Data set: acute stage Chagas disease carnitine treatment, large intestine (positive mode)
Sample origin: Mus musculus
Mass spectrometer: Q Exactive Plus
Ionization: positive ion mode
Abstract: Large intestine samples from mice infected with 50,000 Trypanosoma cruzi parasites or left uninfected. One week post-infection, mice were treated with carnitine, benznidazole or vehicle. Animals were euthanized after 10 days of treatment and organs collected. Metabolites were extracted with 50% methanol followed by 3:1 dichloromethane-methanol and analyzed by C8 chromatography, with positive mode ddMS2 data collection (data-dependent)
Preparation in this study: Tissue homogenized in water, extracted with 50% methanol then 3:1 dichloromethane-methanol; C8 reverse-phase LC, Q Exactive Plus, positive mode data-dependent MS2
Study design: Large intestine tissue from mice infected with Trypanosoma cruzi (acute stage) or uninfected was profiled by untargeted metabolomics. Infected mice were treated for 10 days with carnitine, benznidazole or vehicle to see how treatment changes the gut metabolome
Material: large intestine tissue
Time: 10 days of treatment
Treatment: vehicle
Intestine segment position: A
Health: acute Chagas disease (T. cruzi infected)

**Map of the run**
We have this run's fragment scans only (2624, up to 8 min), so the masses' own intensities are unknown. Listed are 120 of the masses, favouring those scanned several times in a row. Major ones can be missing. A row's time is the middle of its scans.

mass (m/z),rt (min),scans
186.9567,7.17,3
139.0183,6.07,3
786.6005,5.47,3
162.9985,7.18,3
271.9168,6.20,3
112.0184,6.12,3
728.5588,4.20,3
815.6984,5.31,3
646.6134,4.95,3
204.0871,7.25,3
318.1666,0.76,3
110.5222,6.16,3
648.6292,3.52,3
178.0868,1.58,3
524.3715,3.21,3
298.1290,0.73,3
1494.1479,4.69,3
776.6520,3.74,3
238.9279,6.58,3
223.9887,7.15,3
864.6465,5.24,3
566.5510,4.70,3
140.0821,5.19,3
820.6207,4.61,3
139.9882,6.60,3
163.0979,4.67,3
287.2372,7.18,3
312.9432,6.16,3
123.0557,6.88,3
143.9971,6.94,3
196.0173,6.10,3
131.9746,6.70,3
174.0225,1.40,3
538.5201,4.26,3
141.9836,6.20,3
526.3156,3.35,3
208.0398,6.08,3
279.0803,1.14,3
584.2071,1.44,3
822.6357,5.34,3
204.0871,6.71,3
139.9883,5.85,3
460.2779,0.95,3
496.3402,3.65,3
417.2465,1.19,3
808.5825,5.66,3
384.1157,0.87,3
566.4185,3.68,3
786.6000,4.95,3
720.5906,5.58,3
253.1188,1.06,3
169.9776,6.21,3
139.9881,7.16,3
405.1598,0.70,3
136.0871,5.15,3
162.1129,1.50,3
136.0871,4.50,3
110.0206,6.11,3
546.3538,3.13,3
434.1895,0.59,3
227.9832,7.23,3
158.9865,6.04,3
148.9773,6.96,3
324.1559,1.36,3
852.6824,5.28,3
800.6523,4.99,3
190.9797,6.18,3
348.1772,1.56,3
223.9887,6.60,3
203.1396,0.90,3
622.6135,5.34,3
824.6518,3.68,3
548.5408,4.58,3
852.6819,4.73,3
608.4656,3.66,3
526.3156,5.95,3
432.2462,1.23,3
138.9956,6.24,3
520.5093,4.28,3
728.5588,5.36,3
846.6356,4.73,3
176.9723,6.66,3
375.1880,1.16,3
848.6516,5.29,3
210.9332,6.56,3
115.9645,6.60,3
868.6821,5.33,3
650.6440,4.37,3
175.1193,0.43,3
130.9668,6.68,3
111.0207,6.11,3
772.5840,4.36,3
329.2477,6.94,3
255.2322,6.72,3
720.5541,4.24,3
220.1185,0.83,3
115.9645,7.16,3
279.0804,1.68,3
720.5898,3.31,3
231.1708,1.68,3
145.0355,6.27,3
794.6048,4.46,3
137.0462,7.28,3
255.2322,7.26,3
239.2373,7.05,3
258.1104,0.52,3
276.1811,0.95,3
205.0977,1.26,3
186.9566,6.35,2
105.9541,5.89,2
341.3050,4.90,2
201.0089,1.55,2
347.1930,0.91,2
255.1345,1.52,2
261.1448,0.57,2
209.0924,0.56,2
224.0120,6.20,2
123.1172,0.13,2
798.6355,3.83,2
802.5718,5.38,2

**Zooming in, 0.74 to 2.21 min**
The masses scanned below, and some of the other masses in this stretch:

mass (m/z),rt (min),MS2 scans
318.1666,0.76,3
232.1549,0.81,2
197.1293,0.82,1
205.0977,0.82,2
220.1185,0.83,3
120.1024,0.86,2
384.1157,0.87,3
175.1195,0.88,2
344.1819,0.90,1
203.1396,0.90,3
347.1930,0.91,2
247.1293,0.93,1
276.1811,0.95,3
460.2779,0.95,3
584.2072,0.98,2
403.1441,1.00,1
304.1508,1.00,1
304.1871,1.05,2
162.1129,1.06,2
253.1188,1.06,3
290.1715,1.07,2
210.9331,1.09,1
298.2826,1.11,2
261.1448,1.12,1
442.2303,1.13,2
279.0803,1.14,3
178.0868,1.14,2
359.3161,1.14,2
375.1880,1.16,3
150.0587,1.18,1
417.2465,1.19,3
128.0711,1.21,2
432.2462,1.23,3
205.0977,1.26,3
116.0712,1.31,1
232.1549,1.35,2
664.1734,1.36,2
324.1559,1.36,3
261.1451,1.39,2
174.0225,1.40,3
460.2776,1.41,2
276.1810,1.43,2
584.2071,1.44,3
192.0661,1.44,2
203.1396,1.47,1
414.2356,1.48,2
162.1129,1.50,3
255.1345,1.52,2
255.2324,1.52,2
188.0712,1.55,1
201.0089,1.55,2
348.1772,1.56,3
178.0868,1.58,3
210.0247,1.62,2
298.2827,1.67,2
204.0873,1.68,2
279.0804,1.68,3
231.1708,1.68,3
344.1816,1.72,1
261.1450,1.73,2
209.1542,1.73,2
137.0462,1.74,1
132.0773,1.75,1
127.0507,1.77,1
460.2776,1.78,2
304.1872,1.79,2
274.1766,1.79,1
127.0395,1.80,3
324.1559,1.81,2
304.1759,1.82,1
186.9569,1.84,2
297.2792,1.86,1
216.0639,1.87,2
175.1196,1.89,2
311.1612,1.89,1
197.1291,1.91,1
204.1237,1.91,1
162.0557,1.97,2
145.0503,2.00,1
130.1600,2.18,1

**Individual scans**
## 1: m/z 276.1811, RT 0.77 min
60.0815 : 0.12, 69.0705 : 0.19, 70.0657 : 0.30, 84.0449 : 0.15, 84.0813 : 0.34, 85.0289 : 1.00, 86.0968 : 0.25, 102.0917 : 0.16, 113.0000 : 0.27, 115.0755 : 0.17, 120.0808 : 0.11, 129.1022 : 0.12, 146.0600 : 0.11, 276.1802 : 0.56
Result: Lipid: CAR 6:0;O (C13H25NO5, [M+H]+).
Fragment ions: 60.0815 C3H10N+; 69.0705 C5H9+; 70.0657 C4H8N+; 84.0449 C4H6NO+ (C9H20O4 lost); 84.0813 C5H10N+ (C8H16O5 lost); 85.0289 C4H5O2+ (C9H21NO3 lost); 86.0968 C5H12N+ (C8H14O5 lost); 102.0917 C5H12NO+ (C8H14O4 lost); 115.0755 C6H11O2+ (C7H15NO3 lost); 120.0808 C8H10N+; 146.0600 C9H8NO+; 276.1802 C13H26NO5+ (precursor)

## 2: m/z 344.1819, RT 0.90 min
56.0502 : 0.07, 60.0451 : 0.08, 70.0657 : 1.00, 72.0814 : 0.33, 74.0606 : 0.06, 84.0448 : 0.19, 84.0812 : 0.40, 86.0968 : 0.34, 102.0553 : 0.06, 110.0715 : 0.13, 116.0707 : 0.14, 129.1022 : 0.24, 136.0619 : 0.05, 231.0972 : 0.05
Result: Likely formula C15H25N3O6 ([M+H]+, ion C15H26N3O6+). Confidence 0.97.
Fragment ions: 56.0502 C3H6N+; 60.0451 C2H6NO+; 70.0657 C4H8N+; 72.0814 C4H10N+; 74.0606 C3H8NO+; 84.0448 C4H6NO+; 84.0812 C5H10N+; 86.0968 C5H12N+; 102.0553 C4H8NO2+; 110.0715 C5H8N3+; 116.0707 C5H10NO2+; 129.1022 C6H13N2O+; 231.0972 C9H15N2O5+ (C6H11NO lost)

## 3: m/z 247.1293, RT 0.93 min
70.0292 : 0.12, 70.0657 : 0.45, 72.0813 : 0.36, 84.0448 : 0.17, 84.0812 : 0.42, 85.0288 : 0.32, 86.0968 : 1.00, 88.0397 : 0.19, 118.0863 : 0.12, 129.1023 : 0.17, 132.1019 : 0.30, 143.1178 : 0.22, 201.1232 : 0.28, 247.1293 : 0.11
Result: Likely formula C10H18N2O5 ([M+H]+, ion C10H19N2O5+). Confidence 0.96. Likely class: Carboxylic acids and derivatives.
Ranked candidates for C10H18N2O5 [M+H]+: Asp-Ile, CCC(C)C(NC(=O)C(N)CC(=O)O)C(=O)O 9%; aspartylleucine, CC(C)CC(NC(=O)C(N)CC(=O)O)C(=O)O 4%; something else 87%
Fragment ions: 70.0292 C3H4NO+ (C7H15NO4 lost); 70.0657 C4H8N+ (C6H11NO5 lost); 72.0813 C4H10N+ (C6H9NO5 lost); 84.0448 C4H6NO+ (C6H13NO4 lost); 84.0812 C5H10N+ (C5H9NO5 lost); 85.0288 C4H5O2+ (C6H14N2O3 lost); 86.0968 C5H12N+ (C5H7NO5 lost); 88.0397 C3H6NO2+ (C7H13NO3 lost); 118.0863 C5H12NO2+ (C5H7NO3 lost); 129.1023 C6H13N2O+ (C4H6O4 lost); 132.1019 C6H14NO2+ (C4H5NO3 lost); 143.1178 C7H15N2O+ (C3H4O4 lost); 201.1232 C9H17N2O3+ (CH2O2 lost); 247.1293 C10H19N2O5+ (precursor)

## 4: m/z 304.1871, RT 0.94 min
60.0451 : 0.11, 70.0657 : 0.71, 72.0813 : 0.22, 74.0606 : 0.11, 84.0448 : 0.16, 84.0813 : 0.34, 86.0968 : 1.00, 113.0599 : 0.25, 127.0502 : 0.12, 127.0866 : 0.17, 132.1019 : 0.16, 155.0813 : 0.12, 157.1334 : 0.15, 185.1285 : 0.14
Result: Likely formula C13H25N3O5 ([M+H]+, ion C13H26N3O5+). Confidence 0.97.
Fragment ions: 60.0451 C2H6NO+; 70.0657 C4H8N+; 72.0813 C4H10N+; 74.0606 C3H8NO+; 84.0448 C4H6NO+; 84.0813 C5H10N+; 86.0968 C5H12N+; 113.0599 C6H9O2+ (C7H17N3O3 lost); 127.0502 C5H7N2O2+ (C8H19NO3 lost); 127.0866 C6H11N2O+ (C7H15NO4 lost); 132.1019 C6H14NO2+ (C7H12N2O3 lost); 155.0813 C7H11N2O2+ (C6H15NO3 lost); 157.1334 C8H17N2O+ (C5H9NO4 lost); 185.1285 C9H17N2O2+ (C4H9NO3 lost)

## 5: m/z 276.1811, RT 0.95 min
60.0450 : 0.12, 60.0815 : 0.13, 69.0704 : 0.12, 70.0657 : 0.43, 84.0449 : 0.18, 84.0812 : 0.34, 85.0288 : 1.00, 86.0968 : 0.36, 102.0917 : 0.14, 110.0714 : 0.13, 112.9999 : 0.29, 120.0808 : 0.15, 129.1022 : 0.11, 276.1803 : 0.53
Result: Fragments are those of a acylcarnitine. Mass fits CAR 6:0;O, C13H25NO5, as [M+H]+.
Fragment ions: 60.0450 C2H6NO+; 60.0815 C3H10N+; 69.0704 C5H9+; 70.0657 C4H8N+; 84.0449 C4H6NO+ (C9H20O4 lost); 84.0812 C5H10N+ (C8H16O5 lost); 85.0288 C4H5O2+ (C9H21NO3 lost); 86.0968 C5H12N+ (C8H14O5 lost); 102.0917 C5H12NO+ (C8H14O4 lost); 120.0808 C8H10N+; 276.1803 C13H26NO5+ (precursor)

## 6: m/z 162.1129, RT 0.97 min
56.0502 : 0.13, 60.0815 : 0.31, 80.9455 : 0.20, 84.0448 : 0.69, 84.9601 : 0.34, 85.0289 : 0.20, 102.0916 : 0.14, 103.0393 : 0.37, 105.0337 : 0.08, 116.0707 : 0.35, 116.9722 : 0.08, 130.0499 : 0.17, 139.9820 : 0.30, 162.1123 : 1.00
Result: Composition C7H16NO3+; not identified further. Confidence 0.94.
Fragment ions: 56.0502 C3H6N+ (C4H10O3 lost); 60.0815 C3H10N+ (C4H6O3 lost); 84.0448 C4H6NO+; 85.0289 C4H5O2+; 102.0916 C5H12NO+ (C2H4O2 lost); 103.0393 C4H7O3+ (C3H9N lost); 116.0707 C5H10NO2+ (C2H6O lost); 162.1123 C7H16NO3+ (precursor)

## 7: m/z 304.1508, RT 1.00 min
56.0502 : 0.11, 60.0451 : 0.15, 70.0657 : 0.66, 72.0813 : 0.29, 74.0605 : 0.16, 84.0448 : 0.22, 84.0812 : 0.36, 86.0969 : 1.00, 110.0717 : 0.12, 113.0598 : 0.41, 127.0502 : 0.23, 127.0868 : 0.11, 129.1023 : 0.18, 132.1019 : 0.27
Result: Likely formula C12H21N3O6 ([M+H]+, ion C12H22N3O6+). Confidence 0.96.
Ranked candidates for C12H21N3O6 [M+H]+: Gly-Asp-Ile, CCC(C)C(NC(=O)C(CC(=O)O)NC(=O)CN)C(=O)O 8%; Gly-Asp-Leu, CC(C)CC(NC(=O)C(CC(=O)O)NC(=O)CN)C(=O)O 5%; something else 87%
Fragment ions: 56.0502 C3H6N+; 60.0451 C2H6NO+; 70.0657 C4H8N+; 72.0813 C4H10N+; 74.0605 C3H8NO+; 84.0448 C4H6NO+; 84.0812 C5H10N+; 86.0969 C5H12N+; 110.0717 C5H8N3+ (C7H14O6 lost); 113.0598 C6H9O2+ (C6H13N3O4 lost); 127.0502 C5H7N2O2+ (C7H15NO4 lost); 127.0868 C6H11N2O+ (C6H11NO5 lost); 129.1023 C6H13N2O+ (C6H9NO5 lost); 132.1019 C6H14NO2+ (C6H8N2O4 lost)

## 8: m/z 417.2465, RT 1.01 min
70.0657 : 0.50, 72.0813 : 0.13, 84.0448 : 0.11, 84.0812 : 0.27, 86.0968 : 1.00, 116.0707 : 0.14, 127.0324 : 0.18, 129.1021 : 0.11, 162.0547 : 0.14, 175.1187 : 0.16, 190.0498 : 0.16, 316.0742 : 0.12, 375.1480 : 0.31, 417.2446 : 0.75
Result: Likely formula C17H32N6O6 ([M+H]+, ion C17H33N6O6+). Confidence 0.94.
Fragment ions: 70.0657 C4H8N+; 72.0813 C4H10N+; 84.0448 C4H6NO+; 84.0812 C5H10N+; 86.0968 C5H12N+; 116.0707 C5H10NO2+; 129.1021 C6H13N2O+; 162.0547 C9H8NO2+; 175.1187 C6H15N4O2+; 190.0498 C10H8NO3+; 417.2446 C17H33N6O6+ (precursor)

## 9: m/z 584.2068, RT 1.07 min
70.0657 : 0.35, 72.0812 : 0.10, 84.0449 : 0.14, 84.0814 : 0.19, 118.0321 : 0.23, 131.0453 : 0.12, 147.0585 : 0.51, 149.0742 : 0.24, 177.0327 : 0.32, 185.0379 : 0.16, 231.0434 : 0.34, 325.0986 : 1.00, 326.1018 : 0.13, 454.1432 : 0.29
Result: Likely formula C21H37N5O10S2 ([M+H]+, ion C21H38N5O10S2+). Confidence 0.95.
Ranked candidates for C21H37N5O10S2 [M+H]+: CC(C)(CO)C(O)C(=O)NCCC(=O)NCCSSCC(NC(=O)CCC(N)C(=O)O)C(=O)NCC(=O)O (in silico) 23%; something else 77%
Fragment ions: 70.0657 C4H8N+; 72.0812 C4H10N+; 84.0449 C4H6NO+; 84.0814 C5H10N+; 118.0321 C4H8NOS+; 131.0453 C4H7N2O3+; 147.0585 C5H11N2OS+; 149.0742 C5H13N2OS+; 185.0379 C7H9N2O2S+; 231.0434 C8H11N2O4S+; 454.1432 C15H28N5O7S2+ (C6H10O3 lost)

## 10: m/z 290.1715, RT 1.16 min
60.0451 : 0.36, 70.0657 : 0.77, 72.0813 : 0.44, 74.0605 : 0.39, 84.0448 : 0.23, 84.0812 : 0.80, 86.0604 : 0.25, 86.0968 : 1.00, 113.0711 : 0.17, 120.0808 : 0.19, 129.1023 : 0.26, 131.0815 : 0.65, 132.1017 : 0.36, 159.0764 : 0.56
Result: Likely formula C12H23N3O5 ([M+H]+, ion C12H24N3O5+). Confidence 0.90.
Fragment ions: 60.0451 C2H6NO+; 70.0657 C4H8N+; 72.0813 C4H10N+; 74.0605 C3H8NO+; 84.0448 C4H6NO+; 84.0812 C5H10N+; 86.0604 C4H8NO+; 86.0968 C5H12N+; 113.0711 C5H9N2O+ (C7H15NO4 lost); 120.0808 C8H10N+; 129.1023 C6H13N2O+ (C6H11NO4 lost); 131.0815 C5H11N2O2+ (C7H13NO3 lost); 132.1017 C6H14NO2+ (C6H10N2O3 lost); 159.0764 C6H11N2O3+ (C6H13NO2 lost)

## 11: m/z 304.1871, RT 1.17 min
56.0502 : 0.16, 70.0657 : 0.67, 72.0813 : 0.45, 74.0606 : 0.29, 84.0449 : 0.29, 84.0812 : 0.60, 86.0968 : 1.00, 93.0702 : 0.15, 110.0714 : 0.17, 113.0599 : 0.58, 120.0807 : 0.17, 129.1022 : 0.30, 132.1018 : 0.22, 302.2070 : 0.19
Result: Likely formula C13H25N3O5 ([M+H]+, ion C13H26N3O5+). Confidence 0.96.
Fragment ions: 56.0502 C3H6N+; 70.0657 C4H8N+; 72.0813 C4H10N+; 74.0606 C3H8NO+; 84.0449 C4H6NO+; 84.0812 C5H10N+; 86.0968 C5H12N+; 93.0702 C7H9+; 110.0714 C5H8N3+ (C8H18O5 lost); 113.0599 C6H9O2+ (C7H17N3O3 lost); 120.0807 C8H10N+; 129.1022 C6H13N2O+ (C7H13NO4 lost); 132.1018 C6H14NO2+ (C7H12N2O3 lost)

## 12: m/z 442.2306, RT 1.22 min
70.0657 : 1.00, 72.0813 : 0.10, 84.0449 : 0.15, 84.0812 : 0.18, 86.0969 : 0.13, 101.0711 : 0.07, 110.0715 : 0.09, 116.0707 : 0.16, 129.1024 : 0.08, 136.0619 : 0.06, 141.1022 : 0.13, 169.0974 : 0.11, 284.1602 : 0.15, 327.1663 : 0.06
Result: Likely formula C19H31N5O7 ([M+H]+, ion C19H32N5O7+). Confidence 0.95.
Fragment ions: 70.0657 C4H8N+; 72.0813 C4H10N+; 84.0449 C4H6NO+; 84.0812 C5H10N+; 86.0969 C5H12N+; 101.0711 C4H9N2O+; 110.0715 C5H8N3+; 116.0707 C5H10NO2+; 129.1024 C6H13N2O+; 136.0619 C5H6N5+; 141.1022 C7H13N2O+; 169.0974 C8H13N2O2+; 284.1602 C13H22N3O4+ (C6H10N2O3 lost); 327.1663 C14H23N4O5+ (C5H9NO2 lost)

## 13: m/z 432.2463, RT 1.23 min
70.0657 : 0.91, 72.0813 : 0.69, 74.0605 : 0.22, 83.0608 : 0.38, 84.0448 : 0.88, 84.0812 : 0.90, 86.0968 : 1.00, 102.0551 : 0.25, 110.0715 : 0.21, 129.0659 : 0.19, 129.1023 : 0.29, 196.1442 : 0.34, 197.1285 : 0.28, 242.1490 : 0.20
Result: Likely formula C18H33N5O7 ([M+H]+, ion C18H34N5O7+). Confidence 0.98.
Ranked candidates for C18H33N5O7 [M+H]+: CC(C)CC(NC(=O)C(N)CCC(N)=O)C(=O)NC(C)C(=O)NC(C(=O)O)C(C)O (in silico) 14%; CCC(C)C(NC(=O)C(N)CCC(N)=O)C(=O)NC(C)C(=O)NC(C(=O)O)C(C)O (in silico) 4%; something else 82%
Fragment ions: 70.0657 C4H8N+; 72.0813 C4H10N+; 74.0605 C3H8NO+; 83.0608 C4H7N2+; 84.0448 C4H6NO+; 84.0812 C5H10N+; 86.0968 C5H12N+; 102.0551 C4H8NO2+; 110.0715 C5H8N3+; 129.0659 C5H9N2O2+; 129.1023 C6H13N2O+; 196.1442 C10H18N3O+; 197.1285 C10H17N2O2+

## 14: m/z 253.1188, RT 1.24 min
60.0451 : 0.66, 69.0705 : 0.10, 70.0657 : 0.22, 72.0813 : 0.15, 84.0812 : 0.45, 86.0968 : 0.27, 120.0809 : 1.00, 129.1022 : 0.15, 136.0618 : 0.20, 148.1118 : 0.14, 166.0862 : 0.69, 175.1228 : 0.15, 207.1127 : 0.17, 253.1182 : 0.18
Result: [M+H]+ of C12H16N2O4. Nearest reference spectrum Ser-phe, NC(CO)C(=O)NC(Cc1ccccc1)C(=O)O; the fit is partial, so an isomer is as likely.
Fragment ions: 60.0451 C2H6NO+ (C10H11NO3 lost); 69.0705 C5H9+ (C7H8N2O4 lost); 70.0657 C4H8N+ (C8H9NO4 lost); 72.0813 C4H10N+ (C8H7NO4 lost); 84.0812 C5H10N+ (C7H7NO4 lost); 86.0968 C5H12N+ (C7H5NO4 lost); 120.0809 C8H10N+ (C4H7NO4 lost); 129.1022 C6H13N2O+ (C6H4O3 lost); 166.0862 C9H12NO2+ (C3H5NO2 lost); 207.1127 C11H15N2O2+ (CH2O2 lost); 253.1182 C12H17N2O4+ (precursor)

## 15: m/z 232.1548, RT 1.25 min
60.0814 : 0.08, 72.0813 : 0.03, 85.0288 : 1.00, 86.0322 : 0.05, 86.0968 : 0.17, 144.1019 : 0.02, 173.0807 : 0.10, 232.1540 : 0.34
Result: [M+H]+ of CAR 4:0, C11H21NO4; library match, given at the level the spectrum supports. Belongs to acylcarnitine.
Fragment ions: 60.0814 C3H10N+ (C8H12O4 lost); 85.0288 C4H5O2+ (C7H17NO2 lost); 144.1019 C7H14NO2+ (C4H8O2 lost); 173.0807 C8H13O4+ (C3H9N lost); 232.1540 C11H22NO4+ (precursor)

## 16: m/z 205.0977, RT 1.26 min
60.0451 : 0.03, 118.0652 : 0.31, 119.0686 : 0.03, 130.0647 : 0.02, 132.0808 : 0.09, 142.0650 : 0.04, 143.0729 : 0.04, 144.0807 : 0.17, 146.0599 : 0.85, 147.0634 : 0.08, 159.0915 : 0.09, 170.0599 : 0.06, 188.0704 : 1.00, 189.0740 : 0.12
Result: Level 2: Tryptophan | C11H12N2O2 | [M+H]+ | c1cccc2c(CC(N)C(=O)O)c[nH]c12 The spectrum does not separate it from O=C(O)CNCc1c[nH]c2ccccc12.
Fragment ions: 118.0652 C8H8N+ (C3H5NO2 lost); 130.0647 C9H8N+ (C2H5NO2 lost); 132.0808 C9H10N+ (C2H3NO2 lost); 142.0650 C10H8N+ (CH5NO2 lost); 144.0807 C10H10N+ (CH3NO2 lost); 146.0599 C9H8NO+ (C2H5NO lost); 159.0915 C10H11N2+ (CH2O2 lost); 170.0599 C11H8NO+ (H2O + NH3 lost); 188.0704 C11H10NO2+ (NH3 lost)

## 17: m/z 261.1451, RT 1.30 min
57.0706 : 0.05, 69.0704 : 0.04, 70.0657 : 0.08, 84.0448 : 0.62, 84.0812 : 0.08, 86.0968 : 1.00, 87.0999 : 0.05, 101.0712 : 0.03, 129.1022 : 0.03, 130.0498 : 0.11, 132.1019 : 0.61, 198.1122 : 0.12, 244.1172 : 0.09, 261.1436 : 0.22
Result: gamma-Glutamylleucine, C11H20N2O5, [M+H]+, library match (level 2). SMILES CC(C)CC(NC(=O)CCC(N)C(=O)O)C(=O)O Regioisomers cannot be ruled out by MS2.
Fragment ions: 84.0448 C4H6NO+ (C7H15NO4 lost); 86.0968 C5H12N+ (C6H9NO5 lost); 130.0498 C5H8NO3+ (C6H13NO2 lost); 132.1019 C6H14NO2+ (C5H7NO3 lost); 198.1122 C10H16NO3+ (CH5NO2 lost); 261.1436 C11H21N2O5+ (precursor)

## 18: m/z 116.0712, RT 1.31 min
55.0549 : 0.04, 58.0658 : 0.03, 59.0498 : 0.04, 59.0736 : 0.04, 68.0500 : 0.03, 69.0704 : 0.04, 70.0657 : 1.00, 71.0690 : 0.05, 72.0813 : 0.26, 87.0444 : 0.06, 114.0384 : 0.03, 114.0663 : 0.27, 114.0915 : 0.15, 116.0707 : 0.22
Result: Likely formula C5H9NO2 ([M+H]+, ion C5H10NO2+). Confidence 0.96. Likely class: Carboxylic acids and derivatives.
Ranked candidates for C5H9NO2 [M+H]+: Proline, O=C(O)C1CCCN1 17%; 2-imino-3-methylbutanoic acid, CC(C)C(=N)C(=O)O 4%; 2-(prop-1-enylamino)acetic acid, CC=CNCC(=O)O 3%; something else 76%
Fragment ions: 70.0657 C4H8N+ (CH2O2 lost); 72.0813 C4H10N+ (CO2 lost); 87.0444 C4H7O2+ (CH3N lost); 116.0707 C5H10NO2+ (precursor)

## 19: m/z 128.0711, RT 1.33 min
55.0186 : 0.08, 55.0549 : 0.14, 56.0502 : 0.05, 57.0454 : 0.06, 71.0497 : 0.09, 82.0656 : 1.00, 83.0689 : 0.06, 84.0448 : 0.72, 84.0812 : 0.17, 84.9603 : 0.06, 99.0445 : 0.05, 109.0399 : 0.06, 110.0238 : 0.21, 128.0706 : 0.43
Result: Composition C6H10NO2+; not identified further. Confidence 1.00.
Fragment ions: 55.0186 C3H3O+ (C3H7NO lost); 55.0549 C4H7+ (C2H3NO2 lost); 56.0502 C3H6N+ (C3H4O2 lost); 71.0497 C4H7O+ (C2H3NO lost); 82.0656 C5H8N+ (CH2O2 lost); 84.0448 C4H6NO+ (C2H4O lost); 84.0812 C5H10N+ (CO2 lost); 99.0445 C5H7O2+ (CH3N lost); 128.0706 C6H10NO2+ (precursor)

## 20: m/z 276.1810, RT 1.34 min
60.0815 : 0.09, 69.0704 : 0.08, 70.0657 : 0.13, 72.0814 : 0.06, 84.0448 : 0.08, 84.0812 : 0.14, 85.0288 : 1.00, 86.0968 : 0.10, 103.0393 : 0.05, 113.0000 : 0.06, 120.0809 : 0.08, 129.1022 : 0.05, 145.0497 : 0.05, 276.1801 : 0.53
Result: acylcarnitine; CAR 6:0;O; C13H25NO5; [M+H]+. The places of the oxygens and of any double bond are not determined.
Fragment ions: 60.0815 C3H10N+; 69.0704 C5H9+; 70.0657 C4H8N+; 72.0814 C4H10N+; 84.0448 C4H6NO+ (C9H20O4 lost); 84.0812 C5H10N+ (C8H16O5 lost); 85.0288 C4H5O2+ (C9H21NO3 lost); 86.0968 C5H12N+ (C8H14O5 lost); 103.0393 C4H7O3+ (C9H19NO2 lost); 120.0809 C8H10N+; 145.0497 C6H9O4+ (C7H17NO lost); 276.1801 C13H26NO5+ (precursor)

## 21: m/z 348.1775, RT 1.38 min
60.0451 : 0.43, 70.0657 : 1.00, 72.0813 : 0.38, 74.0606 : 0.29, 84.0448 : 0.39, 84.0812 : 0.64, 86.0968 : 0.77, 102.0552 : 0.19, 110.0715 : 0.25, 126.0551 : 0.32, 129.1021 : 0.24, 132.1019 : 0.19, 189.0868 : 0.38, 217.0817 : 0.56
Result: Likely formula C14H25N3O7 ([M+H]+, ion C14H26N3O7+). Confidence 0.95.
Fragment ions: 60.0451 C2H6NO+; 70.0657 C4H8N+; 72.0813 C4H10N+; 74.0606 C3H8NO+; 84.0448 C4H6NO+; 84.0812 C5H10N+; 86.0968 C5H12N+; 102.0552 C4H8NO2+; 110.0715 C5H8N3+; 126.0551 C6H8NO2+; 129.1021 C6H13N2O+; 132.1019 C6H14NO2+; 189.0868 C7H13N2O4+ (C7H13NO3 lost); 217.0817 C8H13N2O5+ (C6H13NO2 lost)

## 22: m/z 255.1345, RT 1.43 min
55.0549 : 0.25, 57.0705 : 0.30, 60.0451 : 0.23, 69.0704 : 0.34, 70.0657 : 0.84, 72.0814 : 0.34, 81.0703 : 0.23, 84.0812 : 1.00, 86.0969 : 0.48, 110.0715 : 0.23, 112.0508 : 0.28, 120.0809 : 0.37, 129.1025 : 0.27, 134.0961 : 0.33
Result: Composition C12H19N2O4+; not identified further. Another ion of the same compound would help confirm this. Confidence 0.97.
Fragment ions: 55.0549 C4H7+; 57.0705 C4H9+ (C8H10N2O4 lost); 60.0451 C2H6NO+ (C10H13NO3 lost); 69.0704 C5H9+ (C7H10N2O4 lost); 70.0657 C4H8N+ (C8H11NO4 lost); 72.0814 C4H10N+ (C8H9NO4 lost); 81.0703 C6H9+ (C6H10N2O4 lost); 84.0812 C5H10N+ (C7H9NO4 lost); 86.0969 C5H12N+ (C7H7NO4 lost); 120.0809 C8H10N+ (C4H9NO4 lost); 129.1025 C6H13N2O+ (C6H6O3 lost); 134.0961 C9H12N+ (C3H7NO4 lost)

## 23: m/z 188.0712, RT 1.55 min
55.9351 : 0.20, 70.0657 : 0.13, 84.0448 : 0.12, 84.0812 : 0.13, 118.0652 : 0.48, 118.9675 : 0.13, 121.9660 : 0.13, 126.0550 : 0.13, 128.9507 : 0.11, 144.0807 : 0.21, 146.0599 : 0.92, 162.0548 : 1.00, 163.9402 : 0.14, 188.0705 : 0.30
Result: Composition C11H10NO2+; not identified further. Confidence 0.99.
Fragment ions: 84.0448 C4H6NO+ (C7H4O lost); 118.0652 C8H8N+ (C3H2O2 lost); 144.0807 C10H10N+ (CO2 lost); 146.0599 C9H8NO+ (C2H2O lost); 162.0548 C9H8NO2+ (C2H2 lost); 188.0705 C11H10NO2+ (precursor)

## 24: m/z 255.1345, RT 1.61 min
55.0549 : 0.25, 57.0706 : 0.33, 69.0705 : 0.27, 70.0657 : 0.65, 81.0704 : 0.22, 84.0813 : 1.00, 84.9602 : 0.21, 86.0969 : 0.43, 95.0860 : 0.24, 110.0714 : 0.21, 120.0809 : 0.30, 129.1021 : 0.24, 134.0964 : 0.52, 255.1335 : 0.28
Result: Ion formula probably C12H19N2O4+. Confidence 0.56.
Fragment ions: 55.0549 C4H7+; 57.0706 C4H9+ (C8H10N2O4 lost); 69.0705 C5H9+ (C7H10N2O4 lost); 70.0657 C4H8N+ (C8H11NO4 lost); 81.0704 C6H9+ (C6H10N2O4 lost); 84.0813 C5H10N+ (C7H9NO4 lost); 86.0969 C5H12N+ (C7H7NO4 lost); 95.0860 C7H11+ (C5H8N2O4 lost); 120.0809 C8H10N+ (C4H9NO4 lost); 129.1021 C6H13N2O+ (C6H6O3 lost); 134.0964 C9H12N+ (C3H7NO4 lost); 255.1335 C12H19N2O4+ (precursor)

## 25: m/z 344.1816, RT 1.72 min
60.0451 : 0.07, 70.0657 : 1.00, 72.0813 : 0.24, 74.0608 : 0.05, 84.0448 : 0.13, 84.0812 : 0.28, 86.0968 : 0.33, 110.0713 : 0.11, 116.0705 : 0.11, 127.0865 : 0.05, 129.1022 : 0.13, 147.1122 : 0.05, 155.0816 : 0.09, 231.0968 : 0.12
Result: Likely formula C15H25N3O6 ([M+H]+, ion C15H26N3O6+). Confidence 0.97.
Fragment ions: 60.0451 C2H6NO+; 70.0657 C4H8N+; 72.0813 C4H10N+; 74.0608 C3H8NO+; 84.0448 C4H6NO+; 84.0812 C5H10N+; 86.0968 C5H12N+; 110.0713 C5H8N3+; 116.0705 C5H10NO2+; 127.0865 C6H11N2O+; 129.1022 C6H13N2O+; 147.1122 C6H15N2O2+ (C9H11NO4 lost); 155.0816 C7H11N2O2+ (C8H15NO4 lost)

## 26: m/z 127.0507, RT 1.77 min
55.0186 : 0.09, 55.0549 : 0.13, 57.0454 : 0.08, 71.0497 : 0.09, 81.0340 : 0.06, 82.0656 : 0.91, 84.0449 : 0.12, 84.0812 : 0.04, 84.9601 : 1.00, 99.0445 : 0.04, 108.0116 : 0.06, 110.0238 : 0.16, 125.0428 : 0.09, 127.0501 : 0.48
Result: Likely formula C5H6N2O2 ([M+H]+, ion C5H7N2O2+). Some main peaks are unassigned, so the spectrum may be mixed.

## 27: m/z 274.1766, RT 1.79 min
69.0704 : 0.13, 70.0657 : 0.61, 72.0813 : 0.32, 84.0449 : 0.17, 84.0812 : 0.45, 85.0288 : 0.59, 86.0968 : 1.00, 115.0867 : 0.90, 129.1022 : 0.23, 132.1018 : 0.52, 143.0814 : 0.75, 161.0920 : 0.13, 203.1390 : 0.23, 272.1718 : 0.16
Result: Likely formula C12H23N3O4 ([M+H]+, ion C12H24N3O4+). Confidence 0.95.
Fragment ions: 69.0704 C5H9+; 70.0657 C4H8N+; 72.0813 C4H10N+; 84.0449 C4H6NO+ (C8H18N2O3 lost); 84.0812 C5H10N+ (C7H14N2O4 lost); 85.0288 C4H5O2+ (C8H19N3O2 lost); 86.0968 C5H12N+ (C7H12N2O4 lost); 115.0867 C5H11N2O+ (C7H13NO3 lost); 129.1022 C6H13N2O+ (C6H11NO3 lost); 132.1018 C6H14NO2+ (C6H10N2O2 lost); 143.0814 C6H11N2O2+ (C6H13NO2 lost); 161.0920 C6H13N2O3+ (C6H11NO lost); 203.1390 C9H19N2O3+ (C3H5NO lost)

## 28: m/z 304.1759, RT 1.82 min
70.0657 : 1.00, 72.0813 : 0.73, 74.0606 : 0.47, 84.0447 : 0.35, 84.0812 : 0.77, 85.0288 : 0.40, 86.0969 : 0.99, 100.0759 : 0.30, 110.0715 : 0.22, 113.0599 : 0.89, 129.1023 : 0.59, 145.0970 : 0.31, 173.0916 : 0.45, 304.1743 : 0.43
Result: [M+H]+ of CAR 7:1;O2, C14H25NO6 (rule-based lipid annotation).
Fragment ions: 70.0657 C4H8N+; 72.0813 C4H10N+; 74.0606 C3H8NO+; 84.0447 C4H6NO+; 84.0812 C5H10N+; 85.0288 C4H5O2+; 86.0969 C5H12N+; 100.0759 C5H10NO+; 113.0599 C6H9O2+ (C8H17NO4 lost); 304.1743 C14H26NO6+ (precursor)

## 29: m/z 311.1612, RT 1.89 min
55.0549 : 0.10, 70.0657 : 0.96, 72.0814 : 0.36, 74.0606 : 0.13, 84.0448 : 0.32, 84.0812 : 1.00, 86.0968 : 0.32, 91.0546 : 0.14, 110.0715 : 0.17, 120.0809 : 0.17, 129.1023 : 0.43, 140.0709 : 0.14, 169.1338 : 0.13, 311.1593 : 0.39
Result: Ion formula probably C15H23N2O5+. The call may need more than this one scan. Confidence 0.55.
Fragment ions: 55.0549 C4H7+; 70.0657 C4H8N+; 72.0814 C4H10N+; 74.0606 C3H8NO+; 84.0448 C4H6NO+; 84.0812 C5H10N+; 86.0968 C5H12N+; 91.0546 C7H7+; 120.0809 C8H10N+ (C7H13NO5 lost); 129.1023 C6H13N2O+ (C9H10O4 lost); 140.0709 C7H10NO2+ (C8H13NO3 lost); 169.1338 C9H17N2O+ (C6H6O4 lost); 311.1593 C15H23N2O5+ (precursor)

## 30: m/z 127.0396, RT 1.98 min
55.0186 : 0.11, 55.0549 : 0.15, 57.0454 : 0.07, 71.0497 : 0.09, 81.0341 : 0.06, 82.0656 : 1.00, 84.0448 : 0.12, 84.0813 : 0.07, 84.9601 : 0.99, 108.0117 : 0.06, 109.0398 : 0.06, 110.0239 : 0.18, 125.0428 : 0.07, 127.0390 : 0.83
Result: Ion formula probably C6H7O3+. A better scan would help confirm this. Some main peaks are unassigned, so the spectrum may be mixed.

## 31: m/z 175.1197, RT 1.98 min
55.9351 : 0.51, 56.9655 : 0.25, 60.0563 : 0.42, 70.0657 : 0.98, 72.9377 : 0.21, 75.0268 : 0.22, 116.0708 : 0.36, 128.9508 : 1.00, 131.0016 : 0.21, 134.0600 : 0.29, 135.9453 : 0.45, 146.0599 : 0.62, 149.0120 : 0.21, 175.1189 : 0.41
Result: Composition C6H15N4O2+; not identified further. A better scan would help confirm this. Some main peaks are unassigned, so the spectrum may be mixed.

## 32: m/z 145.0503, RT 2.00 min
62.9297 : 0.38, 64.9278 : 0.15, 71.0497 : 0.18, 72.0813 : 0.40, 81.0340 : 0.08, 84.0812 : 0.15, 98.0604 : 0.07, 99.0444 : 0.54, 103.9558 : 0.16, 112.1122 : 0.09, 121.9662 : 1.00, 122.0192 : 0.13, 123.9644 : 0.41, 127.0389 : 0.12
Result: Mass differences fit H2O to 127.0389, CH2O2 to 99.0444, C2H2O3 to 71.0497. Fragments with one fitting formula: 99.0444 C5H7O2+, 81.0340 C5H5O+, 71.0497 C4H7O+.

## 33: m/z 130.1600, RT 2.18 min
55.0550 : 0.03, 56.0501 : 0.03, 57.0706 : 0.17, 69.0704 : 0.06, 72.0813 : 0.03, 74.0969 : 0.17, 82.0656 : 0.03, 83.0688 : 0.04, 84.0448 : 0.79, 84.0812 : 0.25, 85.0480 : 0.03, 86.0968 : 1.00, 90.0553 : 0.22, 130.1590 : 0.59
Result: Composition C8H20N+; not identified further. Confidence 0.98.
Fragment ions: 57.0706 C4H9+ (C4H11N lost); 69.0704 C5H9+; 74.0969 C4H12N+ (C4H8 lost); 86.0968 C5H12N+ (C3H8 lost); 130.1590 C8H20N+ (precursor)

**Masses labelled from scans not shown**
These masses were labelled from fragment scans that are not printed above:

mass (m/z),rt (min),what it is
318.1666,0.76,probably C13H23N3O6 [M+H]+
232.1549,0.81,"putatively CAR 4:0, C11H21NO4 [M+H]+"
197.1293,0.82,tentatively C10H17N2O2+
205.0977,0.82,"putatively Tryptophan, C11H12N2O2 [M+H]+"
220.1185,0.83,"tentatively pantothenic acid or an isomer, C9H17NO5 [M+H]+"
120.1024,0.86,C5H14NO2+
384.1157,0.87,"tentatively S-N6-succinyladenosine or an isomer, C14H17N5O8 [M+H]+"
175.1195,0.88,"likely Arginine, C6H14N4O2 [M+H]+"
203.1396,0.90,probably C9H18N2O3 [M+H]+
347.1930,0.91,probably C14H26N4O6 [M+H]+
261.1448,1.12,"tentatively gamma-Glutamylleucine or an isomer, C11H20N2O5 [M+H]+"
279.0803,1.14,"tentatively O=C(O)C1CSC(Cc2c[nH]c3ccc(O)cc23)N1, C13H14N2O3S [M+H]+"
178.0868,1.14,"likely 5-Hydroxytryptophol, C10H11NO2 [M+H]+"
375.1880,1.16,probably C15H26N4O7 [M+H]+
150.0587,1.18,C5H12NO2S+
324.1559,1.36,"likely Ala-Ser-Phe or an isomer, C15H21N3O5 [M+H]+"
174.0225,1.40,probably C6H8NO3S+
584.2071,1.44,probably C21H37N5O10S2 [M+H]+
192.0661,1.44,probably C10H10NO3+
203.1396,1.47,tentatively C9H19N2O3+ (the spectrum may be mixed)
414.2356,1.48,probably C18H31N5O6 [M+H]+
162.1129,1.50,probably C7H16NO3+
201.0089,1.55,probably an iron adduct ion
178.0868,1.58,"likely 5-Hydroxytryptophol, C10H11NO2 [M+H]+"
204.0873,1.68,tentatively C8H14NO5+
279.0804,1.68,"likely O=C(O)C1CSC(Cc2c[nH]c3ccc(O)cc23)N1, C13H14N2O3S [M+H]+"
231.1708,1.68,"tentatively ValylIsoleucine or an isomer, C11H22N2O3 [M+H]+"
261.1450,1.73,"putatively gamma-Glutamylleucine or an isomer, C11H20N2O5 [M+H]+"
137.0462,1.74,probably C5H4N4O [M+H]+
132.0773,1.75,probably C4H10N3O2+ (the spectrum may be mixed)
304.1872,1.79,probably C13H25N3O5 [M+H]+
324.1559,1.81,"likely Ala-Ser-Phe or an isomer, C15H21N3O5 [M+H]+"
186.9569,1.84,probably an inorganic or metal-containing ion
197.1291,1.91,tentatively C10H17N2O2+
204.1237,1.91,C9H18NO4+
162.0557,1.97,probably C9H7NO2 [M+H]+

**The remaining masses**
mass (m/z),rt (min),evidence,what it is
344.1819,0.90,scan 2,probably C15H25N3O6 [M+H]+
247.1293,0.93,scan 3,probably C10H18N2O5 [M+H]+
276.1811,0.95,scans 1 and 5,"CAR 6:0;O, C13H25NO5 [M+H]+"
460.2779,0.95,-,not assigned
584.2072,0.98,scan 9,probably C21H37N5O10S2 [M+H]+
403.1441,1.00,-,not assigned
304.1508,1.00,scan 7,probably C12H21N3O6 [M+H]+
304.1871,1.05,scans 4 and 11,probably C13H25N3O5 [M+H]+
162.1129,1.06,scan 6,C7H16NO3+
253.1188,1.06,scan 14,"tentatively Ser-phe or an isomer, C12H16N2O4 [M+H]+"
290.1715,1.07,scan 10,probably C12H23N3O5 [M+H]+
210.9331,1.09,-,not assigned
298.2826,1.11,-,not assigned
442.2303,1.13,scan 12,probably C19H31N5O7 [M+H]+
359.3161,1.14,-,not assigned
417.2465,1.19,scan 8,probably C17H32N6O6 [M+H]+
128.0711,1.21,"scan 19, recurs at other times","C6H10NO2+ (perhaps background, or a peak's tail)"
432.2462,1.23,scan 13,probably C18H33N5O7 [M+H]+
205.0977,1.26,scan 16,"putatively Tryptophan or an isomer, C11H12N2O2 [M+H]+"
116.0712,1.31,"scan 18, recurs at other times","probably C5H9NO2 [M+H]+ (perhaps background, or a peak's tail)"
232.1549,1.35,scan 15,"putatively CAR 4:0, C11H21NO4 [M+H]+"
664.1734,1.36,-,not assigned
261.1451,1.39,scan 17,"putatively gamma-Glutamylleucine or an isomer, C11H20N2O5 [M+H]+"
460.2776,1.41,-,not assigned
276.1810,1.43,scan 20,"CAR 6:0;O, C13H25NO5 [M+H]+"
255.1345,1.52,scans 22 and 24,probably C12H19N2O4+
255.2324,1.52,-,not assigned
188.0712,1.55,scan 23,C11H10NO2+
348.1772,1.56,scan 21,probably C14H25N3O7 [M+H]+
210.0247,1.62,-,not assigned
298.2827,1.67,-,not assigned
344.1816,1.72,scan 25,probably C15H25N3O6 [M+H]+
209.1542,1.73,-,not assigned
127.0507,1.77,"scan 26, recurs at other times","probably C5H6N2O2 [M+H]+ (the spectrum may be mixed) (perhaps background, or a peak's tail)"
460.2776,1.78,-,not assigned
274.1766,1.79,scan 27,probably C12H23N3O4 [M+H]+
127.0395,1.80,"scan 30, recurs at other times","tentatively C6H7O3+ (the spectrum may be mixed) (perhaps background, or a peak's tail)"
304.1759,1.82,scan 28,"CAR 7:1;O2, C14H25NO6 [M+H]+"
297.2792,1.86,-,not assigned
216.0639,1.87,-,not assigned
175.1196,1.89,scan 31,probably C6H15N4O2+ (the spectrum may be mixed)
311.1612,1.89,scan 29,tentatively C15H23N2O5+
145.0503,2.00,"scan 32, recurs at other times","not assigned (perhaps background, or a peak's tail)"
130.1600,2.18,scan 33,C8H20N+